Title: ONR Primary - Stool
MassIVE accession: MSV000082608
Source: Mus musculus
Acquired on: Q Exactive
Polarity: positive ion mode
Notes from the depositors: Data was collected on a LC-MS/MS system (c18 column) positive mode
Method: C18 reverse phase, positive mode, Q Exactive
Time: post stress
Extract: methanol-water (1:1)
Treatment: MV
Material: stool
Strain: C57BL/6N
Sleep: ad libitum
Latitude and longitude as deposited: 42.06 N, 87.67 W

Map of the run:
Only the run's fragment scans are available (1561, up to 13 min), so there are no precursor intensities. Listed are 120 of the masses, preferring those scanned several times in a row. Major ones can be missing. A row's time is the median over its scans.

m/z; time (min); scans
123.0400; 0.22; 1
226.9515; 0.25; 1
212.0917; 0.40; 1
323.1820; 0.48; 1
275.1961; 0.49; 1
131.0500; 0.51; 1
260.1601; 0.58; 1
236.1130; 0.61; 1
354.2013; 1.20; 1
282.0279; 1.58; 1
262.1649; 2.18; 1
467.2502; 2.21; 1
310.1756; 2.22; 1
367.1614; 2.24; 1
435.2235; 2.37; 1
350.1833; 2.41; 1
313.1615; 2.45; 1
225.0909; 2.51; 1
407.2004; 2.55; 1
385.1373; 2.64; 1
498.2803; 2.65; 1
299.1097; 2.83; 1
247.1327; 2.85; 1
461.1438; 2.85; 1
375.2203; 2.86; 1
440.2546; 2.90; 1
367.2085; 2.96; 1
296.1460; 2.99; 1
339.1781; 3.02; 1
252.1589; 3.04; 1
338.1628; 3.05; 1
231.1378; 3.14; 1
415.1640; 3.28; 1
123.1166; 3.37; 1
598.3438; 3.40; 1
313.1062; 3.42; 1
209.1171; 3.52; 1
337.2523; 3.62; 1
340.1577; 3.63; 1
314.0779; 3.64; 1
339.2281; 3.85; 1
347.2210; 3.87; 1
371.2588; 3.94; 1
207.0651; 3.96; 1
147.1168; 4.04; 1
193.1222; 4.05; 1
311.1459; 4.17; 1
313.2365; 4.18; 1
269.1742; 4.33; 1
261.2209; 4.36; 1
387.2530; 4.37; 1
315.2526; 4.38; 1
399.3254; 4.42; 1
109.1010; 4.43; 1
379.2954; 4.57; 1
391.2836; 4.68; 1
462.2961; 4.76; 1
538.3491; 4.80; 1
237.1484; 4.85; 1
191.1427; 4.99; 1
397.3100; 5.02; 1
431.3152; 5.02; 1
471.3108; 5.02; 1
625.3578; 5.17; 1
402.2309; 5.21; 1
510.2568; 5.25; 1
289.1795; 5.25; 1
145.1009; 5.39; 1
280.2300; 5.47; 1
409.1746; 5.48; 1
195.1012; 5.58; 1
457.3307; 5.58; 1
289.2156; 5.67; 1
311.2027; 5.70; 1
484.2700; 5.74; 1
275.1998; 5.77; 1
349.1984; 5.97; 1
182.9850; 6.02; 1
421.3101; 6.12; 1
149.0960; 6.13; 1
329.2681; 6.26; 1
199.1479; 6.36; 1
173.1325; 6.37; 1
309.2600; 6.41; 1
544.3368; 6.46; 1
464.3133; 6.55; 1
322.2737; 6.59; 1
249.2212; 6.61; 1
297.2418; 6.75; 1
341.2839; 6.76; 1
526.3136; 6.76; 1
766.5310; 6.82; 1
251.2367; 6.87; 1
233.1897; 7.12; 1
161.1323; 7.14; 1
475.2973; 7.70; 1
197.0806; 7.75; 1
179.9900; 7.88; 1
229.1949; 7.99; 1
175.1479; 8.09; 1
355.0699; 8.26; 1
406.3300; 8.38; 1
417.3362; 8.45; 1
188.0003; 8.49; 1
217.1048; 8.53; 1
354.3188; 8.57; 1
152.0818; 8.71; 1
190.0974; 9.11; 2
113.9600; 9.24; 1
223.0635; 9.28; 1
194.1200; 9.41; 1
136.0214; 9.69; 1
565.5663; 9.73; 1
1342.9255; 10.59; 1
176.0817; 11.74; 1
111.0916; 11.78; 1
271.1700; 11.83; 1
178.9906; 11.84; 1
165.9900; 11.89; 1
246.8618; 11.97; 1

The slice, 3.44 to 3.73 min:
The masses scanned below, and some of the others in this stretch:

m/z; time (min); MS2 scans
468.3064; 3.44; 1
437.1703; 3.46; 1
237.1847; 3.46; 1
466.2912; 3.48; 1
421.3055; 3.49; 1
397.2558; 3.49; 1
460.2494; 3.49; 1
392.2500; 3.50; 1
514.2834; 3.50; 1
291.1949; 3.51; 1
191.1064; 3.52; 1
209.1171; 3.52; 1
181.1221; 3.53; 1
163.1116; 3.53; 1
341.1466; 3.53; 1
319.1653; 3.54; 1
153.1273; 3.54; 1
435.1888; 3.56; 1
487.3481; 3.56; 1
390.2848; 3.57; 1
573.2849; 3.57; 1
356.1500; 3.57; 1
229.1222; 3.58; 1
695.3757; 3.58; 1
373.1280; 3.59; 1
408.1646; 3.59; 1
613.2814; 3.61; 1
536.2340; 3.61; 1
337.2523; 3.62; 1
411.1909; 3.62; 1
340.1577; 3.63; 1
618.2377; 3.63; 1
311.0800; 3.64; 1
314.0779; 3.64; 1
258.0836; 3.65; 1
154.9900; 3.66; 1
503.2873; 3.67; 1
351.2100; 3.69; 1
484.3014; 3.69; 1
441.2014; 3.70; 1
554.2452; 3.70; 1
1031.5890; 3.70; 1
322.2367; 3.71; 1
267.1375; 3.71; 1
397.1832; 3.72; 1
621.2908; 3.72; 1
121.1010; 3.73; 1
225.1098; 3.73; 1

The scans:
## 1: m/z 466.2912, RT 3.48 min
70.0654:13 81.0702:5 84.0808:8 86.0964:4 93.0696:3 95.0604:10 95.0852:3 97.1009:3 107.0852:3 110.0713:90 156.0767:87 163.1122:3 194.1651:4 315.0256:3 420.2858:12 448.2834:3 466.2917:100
Tentative composition C24H40N3O6+. (p = 0.64).
Peak formulas, by exact mass:
- 466.2917 = C24H40N3O6+ (precursor)
- 420.2858 = C23H38N3O4+ (CH2O2 lost)
- 194.1651 = C11H20N3+
- 156.0767 = C6H10N3O2+
- 110.0713 = C5H8N3+
- 95.0604 = C5H7N2+
- 86.0964 = C5H12N+
- 84.0808 = C5H10N+
- 81.0702 = C6H9+
- 70.0654 = C4H8N+

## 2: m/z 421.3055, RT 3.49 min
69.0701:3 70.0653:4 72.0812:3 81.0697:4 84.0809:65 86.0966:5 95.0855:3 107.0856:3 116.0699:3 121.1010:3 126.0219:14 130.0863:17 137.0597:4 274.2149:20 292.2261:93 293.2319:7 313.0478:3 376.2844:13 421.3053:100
Tentative composition C24H41N2O4+. (p = 0.73).
Peak formulas, by exact mass:
- 421.3053 = C24H41N2O4+ (precursor)
- 376.2844 = C23H38NO3+ (CH3NO lost)
- 292.2261 = C18H30NO2+
- 137.0597 = C8H9O2+
- 130.0863 = C6H12NO2+
- 86.0966 = C5H12N+
- 84.0809 = C5H10N+
- 81.0697 = C6H9+
- 70.0653 = C4H8N+

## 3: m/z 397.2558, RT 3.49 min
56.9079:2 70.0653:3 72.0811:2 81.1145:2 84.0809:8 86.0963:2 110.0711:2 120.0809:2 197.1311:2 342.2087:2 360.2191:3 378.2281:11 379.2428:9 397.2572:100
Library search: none. No formula scored well. Fragments with one fitting formula: 120.0809 C8H10N+, 110.0711 C5H8N3+, 86.0963 C5H12N+, 84.0809 C5H10N+, 72.0811 C4H10N+, 70.0653 C4H8N+. Possible markers: 120.0809 (phenylalanine immonium), 110.0711 (histidine immonium), 86.0963 (leucine or isoleucine immonium).

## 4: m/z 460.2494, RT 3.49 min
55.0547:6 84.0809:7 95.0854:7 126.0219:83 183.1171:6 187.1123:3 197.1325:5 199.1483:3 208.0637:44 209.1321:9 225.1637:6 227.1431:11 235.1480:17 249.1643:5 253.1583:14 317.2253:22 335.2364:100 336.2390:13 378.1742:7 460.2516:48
Tentative composition C26H38NO4S+. (p = 0.53).
Peak formulas, by exact mass:
- 460.2516 = C26H38NO4S+ (precursor)
- 378.1742 = C20H28NO4S+ (C6H10 lost)
- 335.2364 = C24H31O+
- 317.2253 = C24H29+
- 253.1583 = C18H21O+
- 249.1643 = C19H21+
- 235.1480 = C18H19+
- 227.1431 = C16H19O+
- 225.1637 = C17H21+
- 209.1321 = C16H17+
- 208.0637 = C7H14NO4S+
- 197.1325 = C15H17+
- 183.1171 = C14H15+
- 126.0219 = C2H8NO3S+
- 95.0854 = C7H11+
- 84.0809 = C5H10N+
- 55.0547 = C4H7+

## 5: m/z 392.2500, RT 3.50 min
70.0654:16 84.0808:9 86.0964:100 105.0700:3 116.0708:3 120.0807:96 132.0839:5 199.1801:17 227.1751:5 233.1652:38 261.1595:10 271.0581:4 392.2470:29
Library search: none. No formula scored well. Fragments with one fitting formula: 120.0807 C8H10N+, 86.0964 C5H12N+, 84.0808 C5H10N+, 70.0654 C4H8N+. Possible markers: 120.0807 (phenylalanine immonium), 86.0964 (leucine or isoleucine immonium), 70.0654 (proline immonium).

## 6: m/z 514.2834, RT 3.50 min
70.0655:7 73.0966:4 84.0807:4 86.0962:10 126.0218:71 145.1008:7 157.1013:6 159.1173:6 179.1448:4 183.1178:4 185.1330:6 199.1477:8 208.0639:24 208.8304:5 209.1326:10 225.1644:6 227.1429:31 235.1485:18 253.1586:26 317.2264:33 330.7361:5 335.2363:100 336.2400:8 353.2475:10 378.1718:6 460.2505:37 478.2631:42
Tentatively 7-oxo-taurodeoxycholate, CC(CCC(=O)NCCS(=O)(=O)O)C1CCC2C3C(=O)CC4CC(O)CCC4(C)C3CC(O)C12C (C26H43NO7S, [M+H]+). (p = 0.54). Likely class: Steroids and steroid derivatives.
Possible structures for C26H43NO7S [M+H]+ (probability):
- 7-oxo-taurodeoxycholate, CC(CCC(=O)NCCS(=O)(=O)O)C1CCC2C3C(=O)CC4CC(O)CCC4(C)C3CC(O)C12C, p=54%
- none of these, p=46%
Peak formulas, by exact mass:
- 478.2631 = C26H40NO5S+ (2 H2O lost)
- 460.2505 = C26H38NO4S+ (3 H2O lost)
- 353.2475 = C24H33O2+
- 335.2363 = C24H31O+
- 317.2264 = C24H29+
- 253.1586 = C18H21O+
- 235.1485 = C18H19+
- 227.1429 = C16H19O+
- 225.1644 = C17H21+
- 209.1326 = C16H17+
- 208.0639 = C7H14NO4S+
- 199.1477 = C15H19+
- 185.1330 = C14H17+
- 159.1173 = C12H15+
- 157.1013 = C12H13+
- 145.1008 = C11H13+
- 126.0218 = C2H8NO3S+
- 86.0962 = C5H12N+
- 84.0807 = C5H10N+
- 70.0655 = C4H8N+

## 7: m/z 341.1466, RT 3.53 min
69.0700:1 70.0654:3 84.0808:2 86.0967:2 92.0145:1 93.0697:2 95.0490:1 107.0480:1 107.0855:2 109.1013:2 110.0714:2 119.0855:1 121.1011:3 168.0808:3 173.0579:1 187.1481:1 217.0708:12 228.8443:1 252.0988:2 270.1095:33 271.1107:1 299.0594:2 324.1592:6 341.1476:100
Tentative composition C17H22N2NaO4+. A better scan would help confirm this. (p = 0.76).
Peak formulas, by exact mass:
- 341.1476 = C17H22N2NaO4+ (precursor)
- 270.1095 = C14H17NNaO3+ (C3H5NO lost)
- 252.0988 = C14H15NNaO2+ (C3H7NO2 lost)
- 217.0708 = C10H12NNaO3+•
- 187.1481 = C14H19+
- 173.0579 = C9H10NaO2+
- 168.0808 = C12H10N+
- 121.1011 = C9H13+
- 109.1013 = C8H13+
- 107.0855 = C8H11+
- 95.0490 = C6H7O+
- 93.0697 = C7H9+
- 86.0967 = C5H12N+
- 84.0808 = C5H10N+
- 70.0654 = C4H8N+

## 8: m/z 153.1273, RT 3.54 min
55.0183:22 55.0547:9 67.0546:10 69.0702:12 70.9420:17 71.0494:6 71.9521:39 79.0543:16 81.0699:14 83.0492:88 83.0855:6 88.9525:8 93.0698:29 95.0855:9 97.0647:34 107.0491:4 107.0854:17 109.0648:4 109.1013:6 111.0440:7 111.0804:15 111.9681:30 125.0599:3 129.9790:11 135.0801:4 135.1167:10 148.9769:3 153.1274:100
[M+H]+ of C10H16O; a weak lead is 2,4-Decadienal, CCCCCC=CC=CC=O or something close to it. (p = 0.61).
Peak formulas, by exact mass:
- 153.1274 = C10H17O+ (precursor)
- 135.1167 = C10H15+ (H2O lost)
- 111.0804 = C7H11O+ (C3H6 lost)
- 109.1013 = C8H13+ (C2H4O lost)
- 109.0648 = C7H9O+ (C3H8 lost)
- 107.0854 = C8H11+ (C2H6O lost)
- 97.0647 = C6H9O+ (C4H8 lost)
- 95.0855 = C7H11+ (C3H6O lost)
- 93.0698 = C7H9+ (C3H8O lost)
- 83.0855 = C6H11+ (C4H6O lost)
- 83.0492 = C5H7O+ (C5H10 lost)
- 81.0699 = C6H9+ (C4H8O lost)
- 79.0543 = C6H7+ (C4H10O lost)
- 71.0494 = C4H7O+ (C6H10 lost)
- 69.0702 = C5H9+ (C5H8O lost)
- 67.0546 = C5H7+ (C5H10O lost)
- 55.0547 = C4H7+ (C6H10O lost)
- 55.0183 = C3H3O+ (C7H14 lost)

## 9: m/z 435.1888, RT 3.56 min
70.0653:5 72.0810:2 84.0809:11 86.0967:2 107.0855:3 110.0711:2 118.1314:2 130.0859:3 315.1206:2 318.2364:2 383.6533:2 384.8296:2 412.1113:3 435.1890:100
Tentative composition C23H28N2NaO5+. A better scan would help confirm this. (p = 0.69).
Possible structures for C23H28N2O5 [M+Na]+ (probability):
- CCOc1cccc(C(O)=C2C(=O)C(=O)N(CCCN(C)C)C2c2ccc(C)o2)c1, p=11%
- CCCOc1ccc(C(O)=C2C(=O)C(=O)N(CCCN(C)C)C2c2ccco2)cc1, p=4%
- CC(C)Oc1ccc(C(O)=C2C(=O)C(=O)N(CCCN(C)C)C2c2ccco2)cc1, p=4%
- none of these, p=81%
Peak formulas, by exact mass:
- 435.1890 = C23H28N2NaO5+ (precursor)
- 315.1206 = C16H20NaO5+
- 130.0859 = C6H12NO2+
- 107.0855 = C8H11+
- 86.0967 = C5H12N+
- 84.0809 = C5H10N+
- 72.0810 = C4H10N+
- 70.0653 = C4H8N+

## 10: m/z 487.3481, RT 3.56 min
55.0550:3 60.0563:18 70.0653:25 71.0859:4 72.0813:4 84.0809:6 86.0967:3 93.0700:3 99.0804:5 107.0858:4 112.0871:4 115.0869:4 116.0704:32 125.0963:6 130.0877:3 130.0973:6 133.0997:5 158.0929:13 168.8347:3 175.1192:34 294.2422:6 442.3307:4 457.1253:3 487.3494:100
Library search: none. Candidate ion formulas, none certain: C24H47N4O6+ 0.16. Fragments with one fitting formula: 130.0973 C5H12N3O+, 125.0963 C8H13O+, 116.0704 C5H10NO2+, 115.0869 C5H11N2O+, 107.0858 C8H11+, 99.0804 C6H11O+, 93.0700 C7H9+, 86.0967 C5H12N+, 84.0809 C5H10N+, 72.0813 C4H10N+, 71.0859 C5H11+, 70.0653 C4H8N+, 55.0550 C4H7+. Possible markers: 84.0809 (lysine or pipecolate immonium), 70.0653 (proline immonium).

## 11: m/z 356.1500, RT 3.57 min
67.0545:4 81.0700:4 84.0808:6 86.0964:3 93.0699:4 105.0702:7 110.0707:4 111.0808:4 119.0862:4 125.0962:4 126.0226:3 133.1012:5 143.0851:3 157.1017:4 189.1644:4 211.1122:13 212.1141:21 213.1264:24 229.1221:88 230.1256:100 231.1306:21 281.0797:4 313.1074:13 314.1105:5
Tentative composition C20H22NO5+. A better scan would help confirm this.

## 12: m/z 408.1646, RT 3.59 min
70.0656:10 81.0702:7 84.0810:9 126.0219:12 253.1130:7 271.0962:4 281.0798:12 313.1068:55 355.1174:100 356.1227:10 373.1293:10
C20H26NO8+; most likely C20H22O8 as [M+NH4]+. No structure assigned. (p = 0.72).
Possible structures for C20H22O8 [M+NH4]+ (probability):
- COc1cc(CCC(=O)O)cc(-c2cc(CCC(=O)O)cc(OC)c2O)c1O, p=43%
- COc1ccc(-c2c(C(=O)O)cc(OC)c(OC)c2OC)c(CCC(=O)O)c1, p=5%
- none of these, p=52%
Peak formulas, by exact mass:
- 373.1293 = C20H21O7+ (H2O + NH3 lost)
- 355.1174 = C20H19O6+ (2 H2O + NH3 lost)
- 313.1068 = C18H17O5+
- 281.0798 = C17H13O4+
- 81.0702 = C6H9+

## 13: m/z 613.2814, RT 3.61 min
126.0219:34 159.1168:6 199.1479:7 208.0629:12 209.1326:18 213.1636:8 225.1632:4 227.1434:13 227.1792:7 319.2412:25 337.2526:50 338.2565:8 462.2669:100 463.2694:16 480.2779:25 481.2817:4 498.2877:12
The ion is C26H49N2O10S2+. (p = 0.99). Likely class: Steroids and steroid derivatives.
Peak formulas, by exact mass:
- 227.1792 = C17H23+
- 227.1434 = C16H19O+
- 225.1632 = C17H21+
- 213.1636 = C16H21+
- 199.1479 = C15H19+
- 159.1168 = C12H15+
- 126.0219 = C2H8NO3S+

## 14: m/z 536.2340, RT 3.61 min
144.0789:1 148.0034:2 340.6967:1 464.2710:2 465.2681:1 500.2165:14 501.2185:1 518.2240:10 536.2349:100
Tentative composition C24H34N5O9+. A better scan would help confirm this.

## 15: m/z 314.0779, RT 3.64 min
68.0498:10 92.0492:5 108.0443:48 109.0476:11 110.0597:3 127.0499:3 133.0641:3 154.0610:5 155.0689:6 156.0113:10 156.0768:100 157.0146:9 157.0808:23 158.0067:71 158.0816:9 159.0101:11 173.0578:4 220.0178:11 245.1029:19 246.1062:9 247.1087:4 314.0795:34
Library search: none. No formula scored well. Fragments with one fitting formula: 156.0768 C6H10N3O2+, 108.0443 C6H6NO+, 68.0498 C4H6N+.

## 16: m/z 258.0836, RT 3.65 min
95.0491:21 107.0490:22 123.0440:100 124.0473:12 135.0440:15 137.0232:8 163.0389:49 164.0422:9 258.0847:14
[M+H]+ of C15H12O4, probably Dihydrodaidzein, O=C1c2ccc(O)cc2OCC1c1ccc(O)cc1. (p = 0.75) Likely class: Isoflavonoids. What was isolated is the M+1 isotope of that ion.

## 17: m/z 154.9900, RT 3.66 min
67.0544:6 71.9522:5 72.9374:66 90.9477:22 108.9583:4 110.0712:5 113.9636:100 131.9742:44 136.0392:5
Reads as inorganic or metal-containing ion. (p = 0.80)

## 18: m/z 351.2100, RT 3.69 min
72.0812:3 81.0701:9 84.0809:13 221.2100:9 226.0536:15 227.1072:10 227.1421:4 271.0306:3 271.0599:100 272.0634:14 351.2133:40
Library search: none. No formula scored well. Fragments with one fitting formula: 84.0809 C5H10N+, 81.0701 C6H9+.

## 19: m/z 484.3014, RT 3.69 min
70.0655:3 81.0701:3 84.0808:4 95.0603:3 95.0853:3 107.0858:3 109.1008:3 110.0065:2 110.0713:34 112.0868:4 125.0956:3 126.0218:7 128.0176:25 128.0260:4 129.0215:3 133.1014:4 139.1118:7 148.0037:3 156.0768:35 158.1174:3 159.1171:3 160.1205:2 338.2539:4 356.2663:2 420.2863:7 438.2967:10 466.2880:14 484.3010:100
C24H42N3O7+; most likely C24H41N3O7 as [M+H]+. No structure assigned. (p = 0.77). Likely class: Carboxylic acids and derivatives. A better scan would help confirm this.
Peak formulas, by exact mass:
- 484.3010 = C24H42N3O7+ (precursor)
- 438.2967 = C23H40N3O5+ (CH2O2 lost)
- 420.2863 = C23H38N3O4+ (CH2O2 + H2O lost)
- 338.2539 = C16H36NO6+
- 159.1171 = C12H15+
- 158.1174 = C8H16NO2+
- 156.0768 = C6H10N3O2+
- 139.1118 = C9H15O+
- 133.1014 = C10H13+
- 125.0956 = C8H13O+
- 112.0868 = C5H10N3+
- 110.0713 = C5H8N3+
- 109.1008 = C8H13+
- 107.0858 = C8H11+
- 95.0853 = C7H11+
- 95.0603 = C5H7N2+
- 84.0808 = C5H10N+
- 81.0701 = C6H9+
- 70.0655 = C4H8N+

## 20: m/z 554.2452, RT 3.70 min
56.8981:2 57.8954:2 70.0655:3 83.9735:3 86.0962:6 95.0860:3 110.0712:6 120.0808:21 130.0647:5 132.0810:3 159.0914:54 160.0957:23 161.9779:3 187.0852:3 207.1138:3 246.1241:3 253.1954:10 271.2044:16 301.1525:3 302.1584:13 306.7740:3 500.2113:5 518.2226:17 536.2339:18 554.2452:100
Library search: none. Candidate ion formulas, none certain: C24H36N5O10+ 0.09. Precursor loses H2O to 536.2339. Fragments with one fitting formula: 159.0914 C10H11N2+, 132.0810 C9H10N+, 130.0647 C9H8N+, 120.0808 C8H10N+, 110.0712 C5H8N3+, 95.0860 C7H11+, 86.0962 C5H12N+, 70.0655 C4H8N+. Possible markers: 159.0914 (tryptophan immonium), 120.0808 (phenylalanine immonium).

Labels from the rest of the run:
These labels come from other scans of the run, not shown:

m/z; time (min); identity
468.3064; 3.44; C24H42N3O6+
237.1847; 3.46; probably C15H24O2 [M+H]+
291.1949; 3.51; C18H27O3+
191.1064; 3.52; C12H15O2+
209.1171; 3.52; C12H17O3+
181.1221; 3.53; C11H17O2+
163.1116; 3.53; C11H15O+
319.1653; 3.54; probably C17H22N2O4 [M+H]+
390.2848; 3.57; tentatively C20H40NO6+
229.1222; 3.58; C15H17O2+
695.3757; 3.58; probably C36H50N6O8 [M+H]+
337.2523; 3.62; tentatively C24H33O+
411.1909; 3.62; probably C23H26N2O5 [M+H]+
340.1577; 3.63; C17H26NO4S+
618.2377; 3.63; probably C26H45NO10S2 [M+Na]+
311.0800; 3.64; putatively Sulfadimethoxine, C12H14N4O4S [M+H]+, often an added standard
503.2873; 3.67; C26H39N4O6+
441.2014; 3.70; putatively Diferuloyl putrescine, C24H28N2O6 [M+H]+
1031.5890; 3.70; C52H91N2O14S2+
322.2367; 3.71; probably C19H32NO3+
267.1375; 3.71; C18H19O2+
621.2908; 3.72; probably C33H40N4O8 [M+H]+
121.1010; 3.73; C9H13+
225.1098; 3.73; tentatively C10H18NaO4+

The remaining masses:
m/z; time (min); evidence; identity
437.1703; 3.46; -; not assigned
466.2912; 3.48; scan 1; tentatively C24H40N3O6+
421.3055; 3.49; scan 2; tentatively C24H41N2O4+
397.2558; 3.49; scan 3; not assigned
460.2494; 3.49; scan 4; tentatively C26H38NO4S+
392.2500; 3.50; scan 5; not assigned
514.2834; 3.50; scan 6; tentatively 7-oxo-taurodeoxycholate, C26H43NO7S [M+H]+
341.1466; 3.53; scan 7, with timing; probably [M+Na]+ of the molecule that gives 319.1653 (C17H22N2O4)
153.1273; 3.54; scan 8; tentatively 2,4-Decadienal or an isomer, C10H16O [M+H]+
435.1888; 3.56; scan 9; tentatively C23H28N2NaO5+
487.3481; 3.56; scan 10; not assigned
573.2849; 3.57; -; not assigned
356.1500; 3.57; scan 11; tentatively C20H22NO5+
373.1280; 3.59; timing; probably [M+H-H2O]+ of the molecule that gives 408.1646 (C20H22O8)
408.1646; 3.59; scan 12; probably C20H22O8 [M+NH4]+
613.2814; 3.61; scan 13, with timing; probably [M+NH4]+ of the molecule that gives 618.2377 (C26H45NO10S2)
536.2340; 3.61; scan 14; tentatively C24H34N5O9+
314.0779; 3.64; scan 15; not assigned
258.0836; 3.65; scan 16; perhaps an isotope peak of C15H13O4+
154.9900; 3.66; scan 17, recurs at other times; probably an inorganic or metal-containing ion (perhaps background, or a peak's tail)
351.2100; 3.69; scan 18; not assigned
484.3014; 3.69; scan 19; probably C24H41N3O7 [M+H]+
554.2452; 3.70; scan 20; not assigned
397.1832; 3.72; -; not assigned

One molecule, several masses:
- At 3.54 min, 2 masses probably come from one molecule, C17H22N2O4: 319.1653 [M+H]+ and 341.1466 [M+Na]+.
- At 3.59 min, 2 masses probably come from one molecule, C20H22O8: 408.1646 [M+NH4]+ and 373.1280 [M+H-H2O]+.
- At 3.63 min, 2 masses probably come from one molecule, C26H45NO10S2: 618.2377 [M+Na]+ and 613.2814 [M+NH4]+.